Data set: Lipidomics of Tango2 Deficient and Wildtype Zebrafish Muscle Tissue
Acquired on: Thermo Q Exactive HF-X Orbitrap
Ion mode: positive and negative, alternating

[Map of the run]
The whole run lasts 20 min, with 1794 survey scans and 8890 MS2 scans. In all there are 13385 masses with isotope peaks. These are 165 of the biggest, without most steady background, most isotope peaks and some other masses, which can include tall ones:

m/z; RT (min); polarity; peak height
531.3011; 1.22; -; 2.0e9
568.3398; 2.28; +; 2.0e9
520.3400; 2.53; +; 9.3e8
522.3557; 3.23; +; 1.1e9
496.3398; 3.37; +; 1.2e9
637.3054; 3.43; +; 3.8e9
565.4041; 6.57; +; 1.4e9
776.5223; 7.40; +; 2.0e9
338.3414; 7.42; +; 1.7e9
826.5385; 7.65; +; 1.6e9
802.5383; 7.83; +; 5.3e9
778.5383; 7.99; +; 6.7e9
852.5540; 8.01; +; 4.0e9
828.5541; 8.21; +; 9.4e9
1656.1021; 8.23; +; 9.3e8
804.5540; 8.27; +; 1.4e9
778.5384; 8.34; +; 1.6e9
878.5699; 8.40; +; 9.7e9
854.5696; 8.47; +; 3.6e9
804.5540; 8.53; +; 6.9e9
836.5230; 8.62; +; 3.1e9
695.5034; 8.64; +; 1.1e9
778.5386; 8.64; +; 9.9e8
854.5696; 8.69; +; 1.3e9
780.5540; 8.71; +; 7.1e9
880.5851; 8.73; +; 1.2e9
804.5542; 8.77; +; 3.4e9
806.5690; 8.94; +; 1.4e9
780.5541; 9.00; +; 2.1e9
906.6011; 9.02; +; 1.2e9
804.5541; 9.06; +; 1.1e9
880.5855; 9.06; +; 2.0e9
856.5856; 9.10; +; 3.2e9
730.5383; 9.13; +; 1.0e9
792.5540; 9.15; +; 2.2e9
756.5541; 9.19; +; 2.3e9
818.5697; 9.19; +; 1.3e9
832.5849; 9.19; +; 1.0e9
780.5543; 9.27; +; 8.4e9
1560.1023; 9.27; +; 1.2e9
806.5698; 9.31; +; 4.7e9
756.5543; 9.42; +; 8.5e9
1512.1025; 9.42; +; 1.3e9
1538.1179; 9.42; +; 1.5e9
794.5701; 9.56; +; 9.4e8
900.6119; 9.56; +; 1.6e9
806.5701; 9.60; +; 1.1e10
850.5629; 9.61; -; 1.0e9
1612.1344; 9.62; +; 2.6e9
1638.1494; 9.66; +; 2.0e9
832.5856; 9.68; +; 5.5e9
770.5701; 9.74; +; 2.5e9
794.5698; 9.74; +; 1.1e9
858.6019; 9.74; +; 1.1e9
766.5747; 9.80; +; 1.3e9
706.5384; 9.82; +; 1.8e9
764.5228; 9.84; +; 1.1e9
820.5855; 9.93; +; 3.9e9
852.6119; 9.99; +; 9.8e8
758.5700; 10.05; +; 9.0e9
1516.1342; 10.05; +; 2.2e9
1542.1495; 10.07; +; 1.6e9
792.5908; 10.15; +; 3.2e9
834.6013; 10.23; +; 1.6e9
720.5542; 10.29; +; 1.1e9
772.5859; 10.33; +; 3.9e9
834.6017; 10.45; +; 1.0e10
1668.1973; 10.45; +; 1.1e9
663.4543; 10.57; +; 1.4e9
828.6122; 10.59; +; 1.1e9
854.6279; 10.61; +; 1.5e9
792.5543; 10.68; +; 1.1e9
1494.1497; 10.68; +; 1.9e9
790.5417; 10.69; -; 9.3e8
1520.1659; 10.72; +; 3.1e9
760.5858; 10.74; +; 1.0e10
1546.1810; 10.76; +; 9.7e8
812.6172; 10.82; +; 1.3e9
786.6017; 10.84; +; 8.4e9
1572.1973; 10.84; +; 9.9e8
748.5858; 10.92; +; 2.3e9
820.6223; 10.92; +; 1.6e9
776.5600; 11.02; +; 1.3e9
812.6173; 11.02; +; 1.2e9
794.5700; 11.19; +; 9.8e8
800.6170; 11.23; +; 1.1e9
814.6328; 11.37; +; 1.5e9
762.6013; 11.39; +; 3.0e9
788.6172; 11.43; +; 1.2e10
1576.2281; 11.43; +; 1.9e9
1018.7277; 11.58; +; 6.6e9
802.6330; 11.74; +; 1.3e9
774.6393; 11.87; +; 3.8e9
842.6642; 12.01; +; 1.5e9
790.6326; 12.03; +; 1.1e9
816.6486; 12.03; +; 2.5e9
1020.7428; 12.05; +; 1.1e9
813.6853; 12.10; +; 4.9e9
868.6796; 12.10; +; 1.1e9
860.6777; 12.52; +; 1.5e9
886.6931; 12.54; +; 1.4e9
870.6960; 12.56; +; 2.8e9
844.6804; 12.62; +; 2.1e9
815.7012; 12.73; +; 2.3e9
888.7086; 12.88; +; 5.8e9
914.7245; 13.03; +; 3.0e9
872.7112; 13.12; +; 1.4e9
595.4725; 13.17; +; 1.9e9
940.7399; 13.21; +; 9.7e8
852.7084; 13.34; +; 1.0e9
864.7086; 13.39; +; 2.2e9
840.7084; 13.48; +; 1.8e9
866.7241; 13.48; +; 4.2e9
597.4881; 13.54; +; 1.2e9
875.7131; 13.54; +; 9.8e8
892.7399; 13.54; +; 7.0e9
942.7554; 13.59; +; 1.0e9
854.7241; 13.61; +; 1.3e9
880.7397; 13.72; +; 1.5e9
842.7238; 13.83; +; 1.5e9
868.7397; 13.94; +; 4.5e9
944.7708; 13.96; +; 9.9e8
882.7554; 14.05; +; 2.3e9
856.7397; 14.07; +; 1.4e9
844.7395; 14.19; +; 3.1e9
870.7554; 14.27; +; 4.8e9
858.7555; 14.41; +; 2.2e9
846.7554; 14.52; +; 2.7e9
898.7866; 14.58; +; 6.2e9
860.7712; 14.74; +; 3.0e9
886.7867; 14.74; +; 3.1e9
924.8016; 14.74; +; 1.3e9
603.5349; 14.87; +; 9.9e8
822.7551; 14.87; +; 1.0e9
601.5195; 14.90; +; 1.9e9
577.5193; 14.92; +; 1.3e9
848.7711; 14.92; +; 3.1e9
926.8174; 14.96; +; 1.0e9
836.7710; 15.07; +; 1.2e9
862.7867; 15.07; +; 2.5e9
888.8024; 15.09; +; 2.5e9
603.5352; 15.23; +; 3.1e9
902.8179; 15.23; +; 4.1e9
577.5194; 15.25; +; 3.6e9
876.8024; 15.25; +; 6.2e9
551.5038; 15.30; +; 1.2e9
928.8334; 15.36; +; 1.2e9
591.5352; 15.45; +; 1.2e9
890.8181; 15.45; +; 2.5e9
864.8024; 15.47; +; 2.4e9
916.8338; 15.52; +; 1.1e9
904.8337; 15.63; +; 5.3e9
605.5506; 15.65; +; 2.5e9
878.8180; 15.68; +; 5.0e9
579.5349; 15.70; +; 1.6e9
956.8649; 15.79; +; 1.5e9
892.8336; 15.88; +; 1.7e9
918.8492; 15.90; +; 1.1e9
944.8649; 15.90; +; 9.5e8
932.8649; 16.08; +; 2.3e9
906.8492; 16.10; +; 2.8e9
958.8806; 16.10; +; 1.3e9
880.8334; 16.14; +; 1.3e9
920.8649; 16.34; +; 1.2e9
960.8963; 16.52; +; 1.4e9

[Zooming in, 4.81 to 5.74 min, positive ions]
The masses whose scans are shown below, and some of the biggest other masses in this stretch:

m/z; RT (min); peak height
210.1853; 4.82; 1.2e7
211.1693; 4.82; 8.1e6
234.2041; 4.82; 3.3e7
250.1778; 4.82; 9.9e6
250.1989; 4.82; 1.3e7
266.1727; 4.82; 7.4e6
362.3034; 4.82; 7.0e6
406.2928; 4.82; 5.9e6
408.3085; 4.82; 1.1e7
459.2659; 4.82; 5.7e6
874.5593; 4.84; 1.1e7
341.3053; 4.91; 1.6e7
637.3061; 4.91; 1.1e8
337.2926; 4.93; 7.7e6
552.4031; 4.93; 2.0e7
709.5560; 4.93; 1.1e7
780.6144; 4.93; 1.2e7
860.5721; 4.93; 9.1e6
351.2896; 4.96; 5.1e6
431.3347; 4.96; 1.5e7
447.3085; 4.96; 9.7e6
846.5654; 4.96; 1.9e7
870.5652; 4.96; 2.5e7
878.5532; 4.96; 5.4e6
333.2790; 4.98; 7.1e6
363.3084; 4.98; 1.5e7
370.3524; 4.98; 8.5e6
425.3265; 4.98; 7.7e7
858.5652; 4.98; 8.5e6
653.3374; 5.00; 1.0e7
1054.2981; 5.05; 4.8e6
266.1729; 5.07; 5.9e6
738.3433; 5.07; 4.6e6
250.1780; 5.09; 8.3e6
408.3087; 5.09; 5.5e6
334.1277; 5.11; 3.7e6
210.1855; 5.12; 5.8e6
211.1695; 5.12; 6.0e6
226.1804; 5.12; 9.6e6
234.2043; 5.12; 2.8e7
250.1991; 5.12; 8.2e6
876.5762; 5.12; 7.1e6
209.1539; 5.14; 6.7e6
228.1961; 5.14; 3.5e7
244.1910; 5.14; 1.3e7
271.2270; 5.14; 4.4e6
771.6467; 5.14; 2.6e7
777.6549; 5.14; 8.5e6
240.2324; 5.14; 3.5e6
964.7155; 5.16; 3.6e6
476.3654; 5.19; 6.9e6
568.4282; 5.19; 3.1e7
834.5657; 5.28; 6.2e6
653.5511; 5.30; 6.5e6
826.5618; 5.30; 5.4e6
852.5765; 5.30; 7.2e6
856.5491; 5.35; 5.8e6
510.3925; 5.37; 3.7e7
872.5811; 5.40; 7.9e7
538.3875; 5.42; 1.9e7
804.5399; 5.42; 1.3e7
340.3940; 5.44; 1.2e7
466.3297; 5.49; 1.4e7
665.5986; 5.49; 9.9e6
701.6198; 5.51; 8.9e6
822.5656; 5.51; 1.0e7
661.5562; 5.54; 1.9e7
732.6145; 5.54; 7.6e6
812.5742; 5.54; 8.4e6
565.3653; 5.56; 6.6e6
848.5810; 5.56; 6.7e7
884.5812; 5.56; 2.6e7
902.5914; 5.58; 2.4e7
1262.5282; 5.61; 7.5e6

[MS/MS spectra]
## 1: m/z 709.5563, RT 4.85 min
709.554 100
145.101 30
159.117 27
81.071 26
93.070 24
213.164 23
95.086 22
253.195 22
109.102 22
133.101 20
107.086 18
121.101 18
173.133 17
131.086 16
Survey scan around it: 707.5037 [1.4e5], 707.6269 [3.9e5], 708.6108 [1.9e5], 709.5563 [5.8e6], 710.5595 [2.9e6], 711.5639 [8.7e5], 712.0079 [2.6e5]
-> Formula candidates: C49H73O3+, score 0.61. If right, neutral C49H72O3, [M+H]+. Assuming C49H73O3+: fragments: 253.195 C19H25+, 213.164 C16H21+, 173.133 C13H17+, 159.117 C12H15+, 145.101 C11H13+, 133.101 C10H13+, 131.086 C10H11+, 121.101 C9H13+, 109.102 C8H13+, 107.086 C8H11+, 95.086 C7H11+, 93.070 C7H9+, 81.071 C6H9+.

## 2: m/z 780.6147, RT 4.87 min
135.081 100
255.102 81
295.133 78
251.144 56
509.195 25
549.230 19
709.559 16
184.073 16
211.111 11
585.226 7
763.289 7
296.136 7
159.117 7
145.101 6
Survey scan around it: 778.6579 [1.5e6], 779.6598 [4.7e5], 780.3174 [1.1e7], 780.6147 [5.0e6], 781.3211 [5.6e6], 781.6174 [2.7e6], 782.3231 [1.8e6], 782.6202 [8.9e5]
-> By mass alone: 159.117 C12H15+, 145.101 C11H13+. The spectrum may be mixed.

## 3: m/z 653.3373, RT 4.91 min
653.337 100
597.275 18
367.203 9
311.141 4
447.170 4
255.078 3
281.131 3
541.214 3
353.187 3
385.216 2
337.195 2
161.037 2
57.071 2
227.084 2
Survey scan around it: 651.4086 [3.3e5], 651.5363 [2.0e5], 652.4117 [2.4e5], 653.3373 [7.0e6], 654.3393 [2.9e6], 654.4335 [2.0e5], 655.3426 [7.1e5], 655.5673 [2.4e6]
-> Best ion formula, uncertain: C34H55O8P2+.
Fragment ions:
- 653.337 C34H55O8P2+ (precursor)
- 597.275 C30H47O8P2+ (C4H8 lost)
- 541.214 C26H39O8P2+ (C8H16 lost)
- 447.170 C20H33O7P2+
- 385.216 C20H34O5P+
- 367.203 C20H32O4P+
- 337.195 C19H30O3P+
- 311.141 C16H24O4P+
- 281.131 C15H22O3P+
- 255.078 C12H16O4P+
- 227.084 C11H16O3P+
- 161.037 C6H10O3P+
- 57.071 C4H9+

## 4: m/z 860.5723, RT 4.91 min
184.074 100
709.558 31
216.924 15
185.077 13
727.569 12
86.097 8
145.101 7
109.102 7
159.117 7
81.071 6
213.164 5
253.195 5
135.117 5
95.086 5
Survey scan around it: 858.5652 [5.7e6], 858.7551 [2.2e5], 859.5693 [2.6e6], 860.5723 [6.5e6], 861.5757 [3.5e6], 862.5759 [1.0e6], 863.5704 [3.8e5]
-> By mass alone: 159.117 C12H15+, 145.101 C11H13+, 135.117 C10H15+, 109.102 C8H13+, 86.097 C5H12N+, 81.071 C6H9+.

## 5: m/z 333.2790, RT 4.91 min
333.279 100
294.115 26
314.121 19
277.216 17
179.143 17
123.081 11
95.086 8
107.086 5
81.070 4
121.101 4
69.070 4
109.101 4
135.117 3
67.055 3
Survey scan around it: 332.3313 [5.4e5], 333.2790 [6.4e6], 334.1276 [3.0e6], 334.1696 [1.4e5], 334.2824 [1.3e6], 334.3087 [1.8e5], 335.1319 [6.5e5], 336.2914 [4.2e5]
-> The ion is C22H37O2+.
Fragment ions:
- 333.279 C22H37O2+ (precursor)
- 277.216 C18H29O2+ (C4H8 lost)
- 179.143 C12H19O+ (C10H18O lost)
- 135.117 C10H15+ (C12H22O2 lost)
- 123.081 C8H11O+
- 121.101 C9H13+
- 109.101 C8H13+
- 107.086 C8H11+
- 95.086 C7H11+
- 81.070 C6H9+
- 69.070 C5H9+
- 67.055 C5H7+

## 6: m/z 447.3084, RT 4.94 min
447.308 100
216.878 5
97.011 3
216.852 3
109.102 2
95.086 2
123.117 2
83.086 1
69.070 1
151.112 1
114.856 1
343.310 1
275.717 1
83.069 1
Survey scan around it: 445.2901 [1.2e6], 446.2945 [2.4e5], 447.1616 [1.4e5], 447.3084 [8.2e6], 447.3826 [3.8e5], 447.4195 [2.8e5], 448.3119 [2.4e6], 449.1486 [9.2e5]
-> The ion is C25H44NaO5+. Another ion of the same compound would help confirm this.

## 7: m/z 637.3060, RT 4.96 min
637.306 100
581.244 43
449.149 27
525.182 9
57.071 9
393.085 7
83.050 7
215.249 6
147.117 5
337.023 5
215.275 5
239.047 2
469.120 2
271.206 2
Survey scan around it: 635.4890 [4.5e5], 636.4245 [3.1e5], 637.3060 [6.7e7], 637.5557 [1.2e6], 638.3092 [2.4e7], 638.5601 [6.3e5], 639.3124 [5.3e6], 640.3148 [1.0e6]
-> Best ion formula, uncertain: C33H51O8P2+.
Fragment ions:
- 637.306 C33H51O8P2+ (precursor)
- 581.244 C29H43O8P2+ (C4H8 lost)
- 525.182 C25H35O8P2+ (C8H16 lost)
- 469.120 C21H27O8P2+ (C12H24 lost)
- 449.149 C19H31O8P2+ (C14H20 lost)
- 239.047 C11H12O4P+
- 147.117 C11H15+
- 83.050 C5H7O+
- 57.071 C4H9+
Possible structures for C33H50O8P2 [M+H]+ (probability):
- CC(C)(C)c1ccc(OP2(=O)OCC3(CO2)COP(=O)(Oc2ccc(C(C)(C)C)cc2C(C)(C)C)OC3)c(C(C)(C)C)c1: 41%
- none of these: 59%

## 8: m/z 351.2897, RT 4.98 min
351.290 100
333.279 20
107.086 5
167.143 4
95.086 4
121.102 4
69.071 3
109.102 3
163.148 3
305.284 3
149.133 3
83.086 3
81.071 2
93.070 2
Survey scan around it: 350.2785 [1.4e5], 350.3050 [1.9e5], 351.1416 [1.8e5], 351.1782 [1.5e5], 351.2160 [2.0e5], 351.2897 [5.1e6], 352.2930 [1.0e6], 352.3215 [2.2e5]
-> [M+H]+ of C22H38O3; a weak lead is 3,4-Dimethyl-5-pentyl-2-furanundecanoic acid, CCCCCc1oc(CCCCCCCCCCC(=O)O)c(C)c1C or something close to it.
Fragment ions:
- 351.290 C22H39O3+ (precursor)
- 333.279 C22H37O2+ (H2O lost)
- 167.143 C11H19O+ (C11H20O2 lost)
- 163.148 C12H19+ (C10H20O3 lost)
- 149.133 C11H17+
- 121.102 C9H13+
- 109.102 C8H13+
- 107.086 C8H11+
- 95.086 C7H11+
- 93.070 C7H9+
- 83.086 C6H11+
- 81.071 C6H9+
- 69.071 C5H9+
Possible structures for C22H38O3 [M+H]+ (probability):
- 3,4-Dimethyl-5-pentyl-2-furanundecanoic acid, CCCCCc1oc(CCCCCCCCCCC(=O)O)c(C)c1C: 37%
- none of these: 63%

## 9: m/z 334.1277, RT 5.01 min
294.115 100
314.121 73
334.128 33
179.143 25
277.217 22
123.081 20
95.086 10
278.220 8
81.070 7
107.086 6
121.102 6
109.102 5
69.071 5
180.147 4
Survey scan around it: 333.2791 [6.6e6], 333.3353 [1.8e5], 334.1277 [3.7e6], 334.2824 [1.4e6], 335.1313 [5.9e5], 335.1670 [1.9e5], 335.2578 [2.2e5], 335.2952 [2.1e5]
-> Precursor loses HF to 314.121. By mass alone: 123.081 C8H11O+, 121.102 C9H13+, 109.102 C8H13+, 107.086 C8H11+, 95.086 C7H11+, 81.070 C6H9+, 69.071 C5H9+.

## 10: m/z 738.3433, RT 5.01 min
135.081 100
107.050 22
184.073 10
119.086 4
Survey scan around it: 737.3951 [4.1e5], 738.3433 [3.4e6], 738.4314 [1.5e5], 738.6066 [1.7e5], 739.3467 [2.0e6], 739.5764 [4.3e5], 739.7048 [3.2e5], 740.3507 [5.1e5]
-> By mass alone: 107.050 C7H7O+. Formula candidates: C47H48NO7+, score 0.49.

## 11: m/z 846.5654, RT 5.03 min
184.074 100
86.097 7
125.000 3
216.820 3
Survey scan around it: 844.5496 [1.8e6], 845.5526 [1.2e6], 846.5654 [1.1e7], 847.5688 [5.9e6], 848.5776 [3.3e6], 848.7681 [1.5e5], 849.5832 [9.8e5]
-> A weak lead: PC 40:7;O2, C48H82NO10P, [M+H-H2O]+.
Fragment ions:
- 184.074 C5H15NO4P+
- 86.097 C5H12N+

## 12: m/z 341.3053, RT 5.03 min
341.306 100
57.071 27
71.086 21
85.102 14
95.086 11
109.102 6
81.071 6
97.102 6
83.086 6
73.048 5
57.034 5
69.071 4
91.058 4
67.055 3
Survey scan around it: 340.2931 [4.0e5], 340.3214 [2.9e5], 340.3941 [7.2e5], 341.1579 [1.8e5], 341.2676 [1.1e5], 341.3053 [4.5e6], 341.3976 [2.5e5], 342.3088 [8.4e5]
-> The ion is C21H41O3+. Class: Glycerolipids.
Fragment ions:
- 341.306 C21H41O3+ (precursor)
- 109.102 C8H13+
- 97.102 C7H13+
- 95.086 C7H11+
- 85.102 C6H13+
- 83.086 C6H11+
- 81.071 C6H9+
- 71.086 C5H11+
- 69.071 C5H9+
- 67.055 C5H7+
- 57.071 C4H9+
- 57.034 C3H5O+

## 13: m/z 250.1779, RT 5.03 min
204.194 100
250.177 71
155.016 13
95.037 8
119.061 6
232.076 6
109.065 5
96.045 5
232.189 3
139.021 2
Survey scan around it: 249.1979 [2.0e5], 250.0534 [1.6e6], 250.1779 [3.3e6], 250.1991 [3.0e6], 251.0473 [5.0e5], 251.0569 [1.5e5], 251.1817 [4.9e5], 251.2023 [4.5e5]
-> The ion is C13H25NNaO2+. Another ion of the same compound would help confirm this. The spectrum may be mixed.

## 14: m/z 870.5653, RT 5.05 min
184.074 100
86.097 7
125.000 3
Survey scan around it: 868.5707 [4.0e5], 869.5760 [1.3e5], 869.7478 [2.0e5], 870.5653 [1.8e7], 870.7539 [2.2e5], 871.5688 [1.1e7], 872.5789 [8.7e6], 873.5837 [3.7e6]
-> A weak lead: PC 42:10;O, C50H80NO9P, [M+H]+.
Fragment ions:
- 184.074 C5H15NO4P+
- 86.097 C5H12N+

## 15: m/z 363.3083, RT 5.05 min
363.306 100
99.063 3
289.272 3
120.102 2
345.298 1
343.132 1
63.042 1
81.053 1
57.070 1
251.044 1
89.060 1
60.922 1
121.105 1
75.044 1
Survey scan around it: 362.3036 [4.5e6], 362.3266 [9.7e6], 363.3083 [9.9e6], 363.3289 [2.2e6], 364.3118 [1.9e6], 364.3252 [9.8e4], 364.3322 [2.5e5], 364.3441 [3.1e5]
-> Precursor loses H2O to 345.298. By mass alone: 120.102 C5H14NO2+, 89.060 C4H9O2+, 75.044 C3H7O2+, 57.070 C4H9+. Possible markers: 89.060 (polyethylene glycol unit).

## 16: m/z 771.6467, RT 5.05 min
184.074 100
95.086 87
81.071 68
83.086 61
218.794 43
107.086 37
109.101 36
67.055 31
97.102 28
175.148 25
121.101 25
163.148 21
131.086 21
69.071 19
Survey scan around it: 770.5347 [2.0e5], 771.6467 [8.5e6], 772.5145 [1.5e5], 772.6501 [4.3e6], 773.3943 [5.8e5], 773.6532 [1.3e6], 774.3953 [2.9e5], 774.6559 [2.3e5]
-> By mass alone: 131.086 C10H11+, 121.101 C9H13+, 109.101 C8H13+, 107.086 C8H11+, 97.102 C7H13+, 95.086 C7H11+, 83.086 C6H11+, 81.071 C6H9+, 69.071 C5H9+, 67.055 C5H7+.

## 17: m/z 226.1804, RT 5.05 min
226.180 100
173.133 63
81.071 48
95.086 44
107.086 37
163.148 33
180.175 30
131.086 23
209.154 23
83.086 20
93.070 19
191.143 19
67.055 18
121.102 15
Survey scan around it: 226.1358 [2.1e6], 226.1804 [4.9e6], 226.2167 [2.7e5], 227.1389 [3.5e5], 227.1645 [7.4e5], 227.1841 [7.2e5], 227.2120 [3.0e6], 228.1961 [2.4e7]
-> Level 3: related to the [M+H-H2O]+ ion of Brassylic acid, O=C(O)CCCCCCCCCCCC(=O)O, with +HN -O (-0.9840 Da). That gives C13H24NO2+. Suggests O replaced by NH (such as acid to amide). Treat the relationship as a lead only.
Fragment ions:
- 226.180 C13H24NO2+ (precursor)
- 209.154 C13H21O2+ (NH3 lost)
- 191.143 C13H19O+ (H2O + NH3 lost)
- 180.175 C12H22N+ (CH2O2 lost)
- 173.133 C13H17+ (2 H2O + NH3 lost)
- 163.148 C12H19+ (CH5NO2 lost)
- 131.086 C10H11+
- 121.102 C9H13+ (C4H11NO2 lost)
- 107.086 C8H11+ (C5H13NO2 lost)
- 95.086 C7H11+ (C6H13NO2 lost)
- 93.070 C7H9+ (C6H15NO2 lost)
- 83.086 C6H11+ (C7H13NO2 lost)
- 81.071 C6H9+ (C7H15NO2 lost)

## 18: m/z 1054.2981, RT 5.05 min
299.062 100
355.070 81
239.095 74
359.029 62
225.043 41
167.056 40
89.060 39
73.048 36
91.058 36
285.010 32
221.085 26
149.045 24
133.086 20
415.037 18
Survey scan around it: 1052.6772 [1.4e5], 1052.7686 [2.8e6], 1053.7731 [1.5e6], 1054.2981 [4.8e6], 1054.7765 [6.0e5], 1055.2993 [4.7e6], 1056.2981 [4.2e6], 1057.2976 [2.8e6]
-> By mass alone: 133.086 C6H13O3+, 89.060 C4H9O2+. Possible markers: 133.086 (polyethylene glycol unit), 89.060 (polyethylene glycol unit).

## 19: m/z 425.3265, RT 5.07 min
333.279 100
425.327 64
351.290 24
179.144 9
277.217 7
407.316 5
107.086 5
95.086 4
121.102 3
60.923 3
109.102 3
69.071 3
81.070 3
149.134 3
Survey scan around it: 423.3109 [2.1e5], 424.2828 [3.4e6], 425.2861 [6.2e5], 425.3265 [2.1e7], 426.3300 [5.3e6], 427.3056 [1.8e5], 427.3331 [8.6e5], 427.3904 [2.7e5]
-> Likely formula C25H44O5 ([M+H]+, ion C25H45O5+).
Fragment ions:
- 425.327 C25H45O5+ (precursor)
- 407.316 C25H43O4+ (H2O lost)
- 351.290 C22H39O3+ (C3H6O2 lost)
- 333.279 C22H37O2+ (C3H8O3 lost)
- 277.217 C18H29O2+ (C7H16O3 lost)
- 179.144 C12H19O+
- 107.086 C8H11+
- 95.086 C7H11+
Possible structures for C25H44O5 [M+H]+ (probability):
- CCCCCc1oc(CCCCCCCCCCC(=O)OCC(O)CO)c(C)c1C (in silico): 16%
- CCCCCc1oc(CCCCCCCCCCC(=O)OC(CO)CO)c(C)c1C (in silico): 5%
- none of these: 79%

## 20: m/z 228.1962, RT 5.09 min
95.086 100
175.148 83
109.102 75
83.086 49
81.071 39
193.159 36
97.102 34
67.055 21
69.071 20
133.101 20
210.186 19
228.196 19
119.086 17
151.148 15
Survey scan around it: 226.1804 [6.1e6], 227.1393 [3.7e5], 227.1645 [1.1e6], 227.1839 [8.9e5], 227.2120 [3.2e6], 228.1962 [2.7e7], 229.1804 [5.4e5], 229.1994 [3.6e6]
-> The ion is C13H26NO2+. Class: Fatty Acyls.
Fragment ions:
- 228.196 C13H26NO2+ (precursor)
- 210.186 C13H24NO+ (H2O lost)
- 193.159 C13H21O+ (H2O + NH3 lost)
- 175.148 C13H19+ (2 H2O + NH3 lost)
- 151.148 C11H19+ (C2H7NO2 lost)
- 133.101 C10H13+
- 119.086 C9H11+
- 109.102 C8H13+ (C5H13NO2 lost)
- 97.102 C7H13+ (C6H13NO2 lost)
- 95.086 C7H11+ (C6H15NO2 lost)
- 83.086 C6H11+ (C7H15NO2 lost)
- 81.071 C6H9+ (C7H17NO2 lost)
- 69.071 C5H9+ (C8H17NO2 lost)
- 67.055 C5H7+ (C8H19NO2 lost)

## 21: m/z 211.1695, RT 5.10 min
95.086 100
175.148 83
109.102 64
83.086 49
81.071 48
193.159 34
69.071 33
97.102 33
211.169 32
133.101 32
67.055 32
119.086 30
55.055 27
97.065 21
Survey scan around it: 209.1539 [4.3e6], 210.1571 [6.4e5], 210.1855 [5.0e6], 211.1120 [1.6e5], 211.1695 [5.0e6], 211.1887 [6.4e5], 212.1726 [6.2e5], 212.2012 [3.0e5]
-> Comes out with scan 20, and the two masses fit one molecule, C13H25NO2, as [M+H]+ there and [M+H-NH3]+ here. That would make the ion C13H23O2+.
Fragment ions:
- 211.169 C13H23O2+ (precursor)
- 193.159 C13H21O+ (H2O lost)
- 175.148 C13H19+ (2 H2O lost)
- 133.101 C10H13+
- 109.102 C8H13+ (C5H10O2 lost)
- 97.102 C7H13+ (C6H10O2 lost)
- 97.065 C6H9O+ (C7H14O lost)
- 95.086 C7H11+ (C6H12O2 lost)
- 83.086 C6H11+ (C7H12O2 lost)
- 81.071 C6H9+ (C7H14O2 lost)
- 69.071 C5H9+ (C8H14O2 lost)
- 67.055 C5H7+ (C8H16O2 lost)
- 55.055 C4H7+ (C9H16O2 lost)

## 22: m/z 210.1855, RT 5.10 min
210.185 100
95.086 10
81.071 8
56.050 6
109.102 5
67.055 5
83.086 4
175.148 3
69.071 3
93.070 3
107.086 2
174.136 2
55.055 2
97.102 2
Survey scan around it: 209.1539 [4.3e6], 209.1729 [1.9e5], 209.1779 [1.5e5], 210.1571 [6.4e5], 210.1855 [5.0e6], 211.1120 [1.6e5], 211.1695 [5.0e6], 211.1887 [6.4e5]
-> Comes out with scan 20, and the two masses fit one molecule, C13H25NO2, as [M+H]+ there and [M+H-H2O]+ here. So this ion is probably C13H24NO+.
Fragment ions:
- 210.185 C13H24NO+ (precursor)
- 175.148 C13H19+ (H2O + NH3 lost)
- 109.102 C8H13+ (C5H11NO lost)
- 107.086 C8H11+ (C5H13NO lost)
- 97.102 C7H13+ (C6H11NO lost)
- 95.086 C7H11+ (C6H13NO lost)
- 93.070 C7H9+ (C6H15NO lost)
- 83.086 C6H11+ (C7H13NO lost)
- 81.071 C6H9+ (C7H15NO lost)
- 69.071 C5H9+ (C8H15NO lost)
- 67.055 C5H7+ (C8H17NO lost)
- 56.050 C3H6N+ (C10H18O lost)
- 55.055 C4H7+ (C9H17NO lost)

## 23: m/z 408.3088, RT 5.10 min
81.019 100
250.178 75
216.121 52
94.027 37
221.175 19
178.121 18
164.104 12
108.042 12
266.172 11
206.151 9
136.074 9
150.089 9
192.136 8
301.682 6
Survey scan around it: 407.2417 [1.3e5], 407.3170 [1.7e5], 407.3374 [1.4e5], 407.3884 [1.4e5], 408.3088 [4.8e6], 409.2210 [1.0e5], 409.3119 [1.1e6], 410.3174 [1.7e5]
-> Unknown.

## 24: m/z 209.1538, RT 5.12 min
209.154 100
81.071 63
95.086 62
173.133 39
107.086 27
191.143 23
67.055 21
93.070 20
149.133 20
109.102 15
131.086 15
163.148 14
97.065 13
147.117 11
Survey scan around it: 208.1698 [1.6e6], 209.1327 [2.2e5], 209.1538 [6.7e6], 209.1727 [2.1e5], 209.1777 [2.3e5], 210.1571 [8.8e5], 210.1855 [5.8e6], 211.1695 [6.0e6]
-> The ion is C13H21O2+.
Fragment ions:
- 209.154 C13H21O2+ (precursor)
- 191.143 C13H19O+ (H2O lost)
- 173.133 C13H17+ (2 H2O lost)
- 163.148 C12H19+ (CH2O2 lost)
- 149.133 C11H17+ (C2H4O2 lost)
- 147.117 C11H15+ (C2H6O2 lost)
- 131.086 C10H11+
- 109.102 C8H13+ (C5H8O2 lost)
- 107.086 C8H11+ (C5H10O2 lost)
- 97.065 C6H9O+ (C7H12O lost)
- 95.086 C7H11+ (C6H10O2 lost)
- 93.070 C7H9+ (C6H12O2 lost)
- 81.071 C6H9+ (C7H12O2 lost)
- 67.055 C5H7+ (C8H14O2 lost)

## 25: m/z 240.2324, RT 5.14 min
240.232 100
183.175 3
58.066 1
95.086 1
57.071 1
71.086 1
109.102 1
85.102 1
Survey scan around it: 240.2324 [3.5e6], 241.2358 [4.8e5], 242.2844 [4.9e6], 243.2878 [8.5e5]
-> The ion is C15H30NO+.
Fragment ions:
- 240.232 C15H30NO+ (precursor)
- 183.175 C12H23O+ (C3H7N lost)
- 109.102 C8H13+ (C7H17NO lost)
- 95.086 C7H11+ (C8H19NO lost)
- 85.102 C6H13+ (C9H17NO lost)
- 71.086 C5H11+ (C10H19NO lost)
- 58.066 C3H8N+ (C12H22O lost)
- 57.071 C4H9+ (C11H21NO lost)

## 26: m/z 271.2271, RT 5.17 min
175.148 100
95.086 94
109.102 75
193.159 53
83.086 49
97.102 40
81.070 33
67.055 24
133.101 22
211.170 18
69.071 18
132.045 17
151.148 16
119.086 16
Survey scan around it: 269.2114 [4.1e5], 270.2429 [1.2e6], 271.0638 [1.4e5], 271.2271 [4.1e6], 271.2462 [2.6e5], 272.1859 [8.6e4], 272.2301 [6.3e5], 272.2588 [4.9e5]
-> The ion is C16H31O3+.
Fragment ions:
- 211.170 C13H23O2+ (C3H8O lost)
- 193.159 C13H21O+
- 175.148 C13H19+
- 151.148 C11H19+ (C5H12O3 lost)
- 133.101 C10H13+
- 119.086 C9H11+
- 109.102 C8H13+ (C8H18O3 lost)
- 97.102 C7H13+ (C9H18O3 lost)
- 95.086 C7H11+ (C9H20O3 lost)
- 83.086 C6H11+ (C10H20O3 lost)
- 81.070 C6H9+ (C10H22O3 lost)
- 69.071 C5H9+
- 67.055 C5H7+

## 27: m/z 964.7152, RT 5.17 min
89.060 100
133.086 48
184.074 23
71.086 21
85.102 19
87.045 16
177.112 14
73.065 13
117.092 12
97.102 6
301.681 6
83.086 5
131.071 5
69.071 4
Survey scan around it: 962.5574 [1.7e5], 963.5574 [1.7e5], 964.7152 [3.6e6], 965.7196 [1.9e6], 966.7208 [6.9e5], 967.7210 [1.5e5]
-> Likely formula C48H98O17 ([M+NH4]+, ion C48H102NO17+).
Fragment ions:
- 133.086 C6H13O3+
- 131.071 C6H11O3+
- 117.092 C6H13O2+
- 97.102 C7H13+
- 89.060 C4H9O2+
- 87.045 C4H7O2+
- 85.102 C6H13+
- 83.086 C6H11+
- 73.065 C4H9O+
- 71.086 C5H11+

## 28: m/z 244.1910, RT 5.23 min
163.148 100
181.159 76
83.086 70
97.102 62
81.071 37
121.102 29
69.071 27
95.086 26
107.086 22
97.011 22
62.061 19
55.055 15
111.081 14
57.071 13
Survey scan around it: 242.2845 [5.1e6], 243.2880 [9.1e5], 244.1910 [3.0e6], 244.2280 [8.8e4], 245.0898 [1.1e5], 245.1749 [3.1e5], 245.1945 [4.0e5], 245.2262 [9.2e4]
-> The ion is C13H26NO3+.
Fragment ions:
- 181.159 C12H21O+ (CH5NO2 lost)
- 163.148 C12H19+
- 121.102 C9H13+
- 111.081 C7H11O+ (C6H15NO2 lost)
- 107.086 C8H11+
- 97.102 C7H13+ (C6H13NO3 lost)
- 95.086 C7H11+ (C6H15NO3 lost)
- 83.086 C6H11+ (C7H15NO3 lost)
- 81.071 C6H9+ (C7H17NO3 lost)
- 69.071 C5H9+ (C8H17NO3 lost)
- 62.061 C2H8NO+ (C11H18O2 lost)
- 57.071 C4H9+ (C9H17NO3 lost)
- 55.055 C4H7+ (C9H19NO3 lost)

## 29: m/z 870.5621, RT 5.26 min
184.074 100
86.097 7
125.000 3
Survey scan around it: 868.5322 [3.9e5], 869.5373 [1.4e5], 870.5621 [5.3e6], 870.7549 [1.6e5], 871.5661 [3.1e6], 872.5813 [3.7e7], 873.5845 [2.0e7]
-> The ion is C48H82NNaO9P+. Another ion of the same compound would help confirm this.
Fragment ions:
- 86.097 C5H12N+

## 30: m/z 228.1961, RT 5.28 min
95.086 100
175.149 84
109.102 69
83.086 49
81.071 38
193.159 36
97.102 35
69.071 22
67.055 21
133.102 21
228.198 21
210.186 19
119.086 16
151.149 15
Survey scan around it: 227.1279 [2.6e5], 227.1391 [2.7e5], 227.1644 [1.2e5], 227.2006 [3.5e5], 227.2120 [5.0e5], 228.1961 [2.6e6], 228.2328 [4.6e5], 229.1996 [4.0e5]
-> The ion is C13H26NO2+. Class: Fatty Acyls.
Fragment ions:
- 228.198 C13H26NO2+ (precursor)
- 210.186 C13H24NO+ (H2O lost)
- 193.159 C13H21O+ (H2O + NH3 lost)
- 175.149 C13H19+ (2 H2O + NH3 lost)
- 151.149 C11H19+ (C2H7NO2 lost)
- 133.102 C10H13+
- 119.086 C9H11+
- 109.102 C8H13+ (C5H13NO2 lost)
- 97.102 C7H13+ (C6H13NO2 lost)
- 95.086 C7H11+ (C6H15NO2 lost)
- 83.086 C6H11+ (C7H15NO2 lost)
- 81.071 C6H9+ (C7H17NO2 lost)
- 69.071 C5H9+ (C8H17NO2 lost)
- 67.055 C5H7+ (C8H19NO2 lost)

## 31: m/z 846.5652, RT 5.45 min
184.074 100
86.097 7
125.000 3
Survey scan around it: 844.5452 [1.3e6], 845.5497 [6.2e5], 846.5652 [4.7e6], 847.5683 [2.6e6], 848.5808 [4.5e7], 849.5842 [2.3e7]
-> A weak lead: PC 40:7;O2, C48H82NO10P, [M+H-H2O]+.
Fragment ions:
- 184.074 C5H15NO4P+
- 86.097 C5H12N+

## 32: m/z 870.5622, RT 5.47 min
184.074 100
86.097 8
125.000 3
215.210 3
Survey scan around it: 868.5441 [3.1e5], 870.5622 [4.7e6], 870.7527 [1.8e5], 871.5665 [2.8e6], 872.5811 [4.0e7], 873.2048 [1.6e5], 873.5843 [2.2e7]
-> The ion is C48H82NNaO9P+. Another ion of the same compound would help confirm this.
Fragment ions:
- 86.097 C5H12N+

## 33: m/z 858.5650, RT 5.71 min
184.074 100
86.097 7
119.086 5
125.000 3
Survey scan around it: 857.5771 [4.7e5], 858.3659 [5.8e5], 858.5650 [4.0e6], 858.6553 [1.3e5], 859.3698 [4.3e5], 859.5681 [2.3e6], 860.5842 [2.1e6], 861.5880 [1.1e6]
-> Best ion formula, uncertain: C47H82NNaO9P+. Another ion of the same compound would help confirm this.
Fragment ions:
- 119.086 C9H11+
- 86.097 C5H12N+

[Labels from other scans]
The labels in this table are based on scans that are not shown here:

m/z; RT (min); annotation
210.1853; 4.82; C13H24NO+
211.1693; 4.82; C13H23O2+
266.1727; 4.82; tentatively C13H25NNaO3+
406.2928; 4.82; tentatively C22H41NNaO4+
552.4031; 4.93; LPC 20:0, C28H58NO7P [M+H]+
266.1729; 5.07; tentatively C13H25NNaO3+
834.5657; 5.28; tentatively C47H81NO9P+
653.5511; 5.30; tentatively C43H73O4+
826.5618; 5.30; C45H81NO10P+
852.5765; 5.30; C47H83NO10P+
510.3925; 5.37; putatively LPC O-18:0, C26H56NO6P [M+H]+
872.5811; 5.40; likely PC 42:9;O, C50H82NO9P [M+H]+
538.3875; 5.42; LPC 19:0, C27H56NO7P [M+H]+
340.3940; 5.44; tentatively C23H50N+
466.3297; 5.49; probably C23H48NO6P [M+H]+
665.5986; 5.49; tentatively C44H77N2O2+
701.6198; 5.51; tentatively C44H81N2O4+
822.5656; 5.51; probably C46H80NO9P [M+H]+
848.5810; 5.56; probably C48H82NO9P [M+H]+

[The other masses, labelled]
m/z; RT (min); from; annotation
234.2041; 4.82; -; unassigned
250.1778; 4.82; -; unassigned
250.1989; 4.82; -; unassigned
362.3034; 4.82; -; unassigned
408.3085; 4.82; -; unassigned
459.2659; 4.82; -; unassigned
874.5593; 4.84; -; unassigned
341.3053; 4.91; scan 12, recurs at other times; C21H41O3+ (perhaps background, or a peak's tail)
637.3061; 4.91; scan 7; tentatively C33H51O8P2+
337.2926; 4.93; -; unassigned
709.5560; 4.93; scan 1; unassigned
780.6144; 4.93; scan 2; unassigned
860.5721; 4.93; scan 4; unassigned
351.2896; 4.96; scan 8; tentatively 3,4-Dimethyl-5-pentyl-2-furanundecanoic acid or an isomer, C22H38O3 [M+H]+
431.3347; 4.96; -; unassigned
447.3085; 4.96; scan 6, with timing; probably [M+Na]+ of the molecule that gives 425.3265 (C25H44O5)
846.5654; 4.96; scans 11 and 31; tentatively PC 40:7;O2, C48H82NO10P [M+H-H2O]+
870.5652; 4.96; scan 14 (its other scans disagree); tentatively PC 42:10;O, C50H80NO9P [M+H]+
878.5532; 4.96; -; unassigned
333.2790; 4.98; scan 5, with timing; probably [M+H-H2O]+ of the molecule that gives 351.2896 (tentatively 3,4-Dimethyl-5-pentyl-2-furanundecanoic acid or an isomer)
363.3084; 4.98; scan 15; unassigned
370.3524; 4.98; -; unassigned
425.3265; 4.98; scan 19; probably C25H44O5 [M+H]+
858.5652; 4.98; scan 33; tentatively C47H82NNaO9P+
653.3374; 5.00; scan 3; tentatively C34H55O8P2+
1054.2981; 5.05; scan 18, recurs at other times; unassigned (perhaps background, or a peak's tail)
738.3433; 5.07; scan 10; unassigned
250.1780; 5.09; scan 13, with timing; probably [M+Na]+ of the molecule that gives 228.1961 (C13H25NO2)
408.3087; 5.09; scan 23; unassigned
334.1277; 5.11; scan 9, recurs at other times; unassigned (perhaps background, or a peak's tail)
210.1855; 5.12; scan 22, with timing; probably [M+H-H2O]+ of the molecule that gives 228.1961 (C13H25NO2)
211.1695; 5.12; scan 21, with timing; probably [M+H-NH3]+ of the molecule that gives 228.1961 (C13H25NO2)
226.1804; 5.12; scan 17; C13H24NO2+
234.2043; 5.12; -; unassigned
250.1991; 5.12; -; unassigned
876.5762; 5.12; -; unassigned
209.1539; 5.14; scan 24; C13H21O2+
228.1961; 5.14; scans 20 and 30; C13H26NO2+, which with 250.1780, 210.1855 and 211.1695 fits [M+H]+ of C13H25NO2
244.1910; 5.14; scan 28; C13H26NO3+
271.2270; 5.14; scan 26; C16H31O3+
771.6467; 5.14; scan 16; unassigned
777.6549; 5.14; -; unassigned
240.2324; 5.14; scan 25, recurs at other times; C15H30NO+ (perhaps background, or a peak's tail)
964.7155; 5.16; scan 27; probably C48H98O17 [M+NH4]+
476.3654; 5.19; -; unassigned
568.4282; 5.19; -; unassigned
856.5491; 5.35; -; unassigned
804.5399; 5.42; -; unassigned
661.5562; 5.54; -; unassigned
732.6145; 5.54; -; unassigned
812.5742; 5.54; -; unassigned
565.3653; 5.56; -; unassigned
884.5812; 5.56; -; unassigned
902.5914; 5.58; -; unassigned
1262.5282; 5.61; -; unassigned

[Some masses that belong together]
- At 4.96 min, 2 masses probably come from one molecule, tentatively 3,4-Dimethyl-5-pentyl-2-furanundecanoic acid or an isomer (C22H38O3): 351.2896 [M+H]+ and 333.2790 [M+H-H2O]+.
- At 4.98 min, 2 masses probably come from one molecule, C25H44O5: 425.3265 [M+H]+ and 447.3085 [M+Na]+.
- At 5.14 min, 4 masses probably come from one molecule, C13H25NO2: 228.1961 [M+H]+, 250.1780 [M+Na]+, 210.1855 [M+H-H2O]+ and 211.1695 [M+H-NH3]+.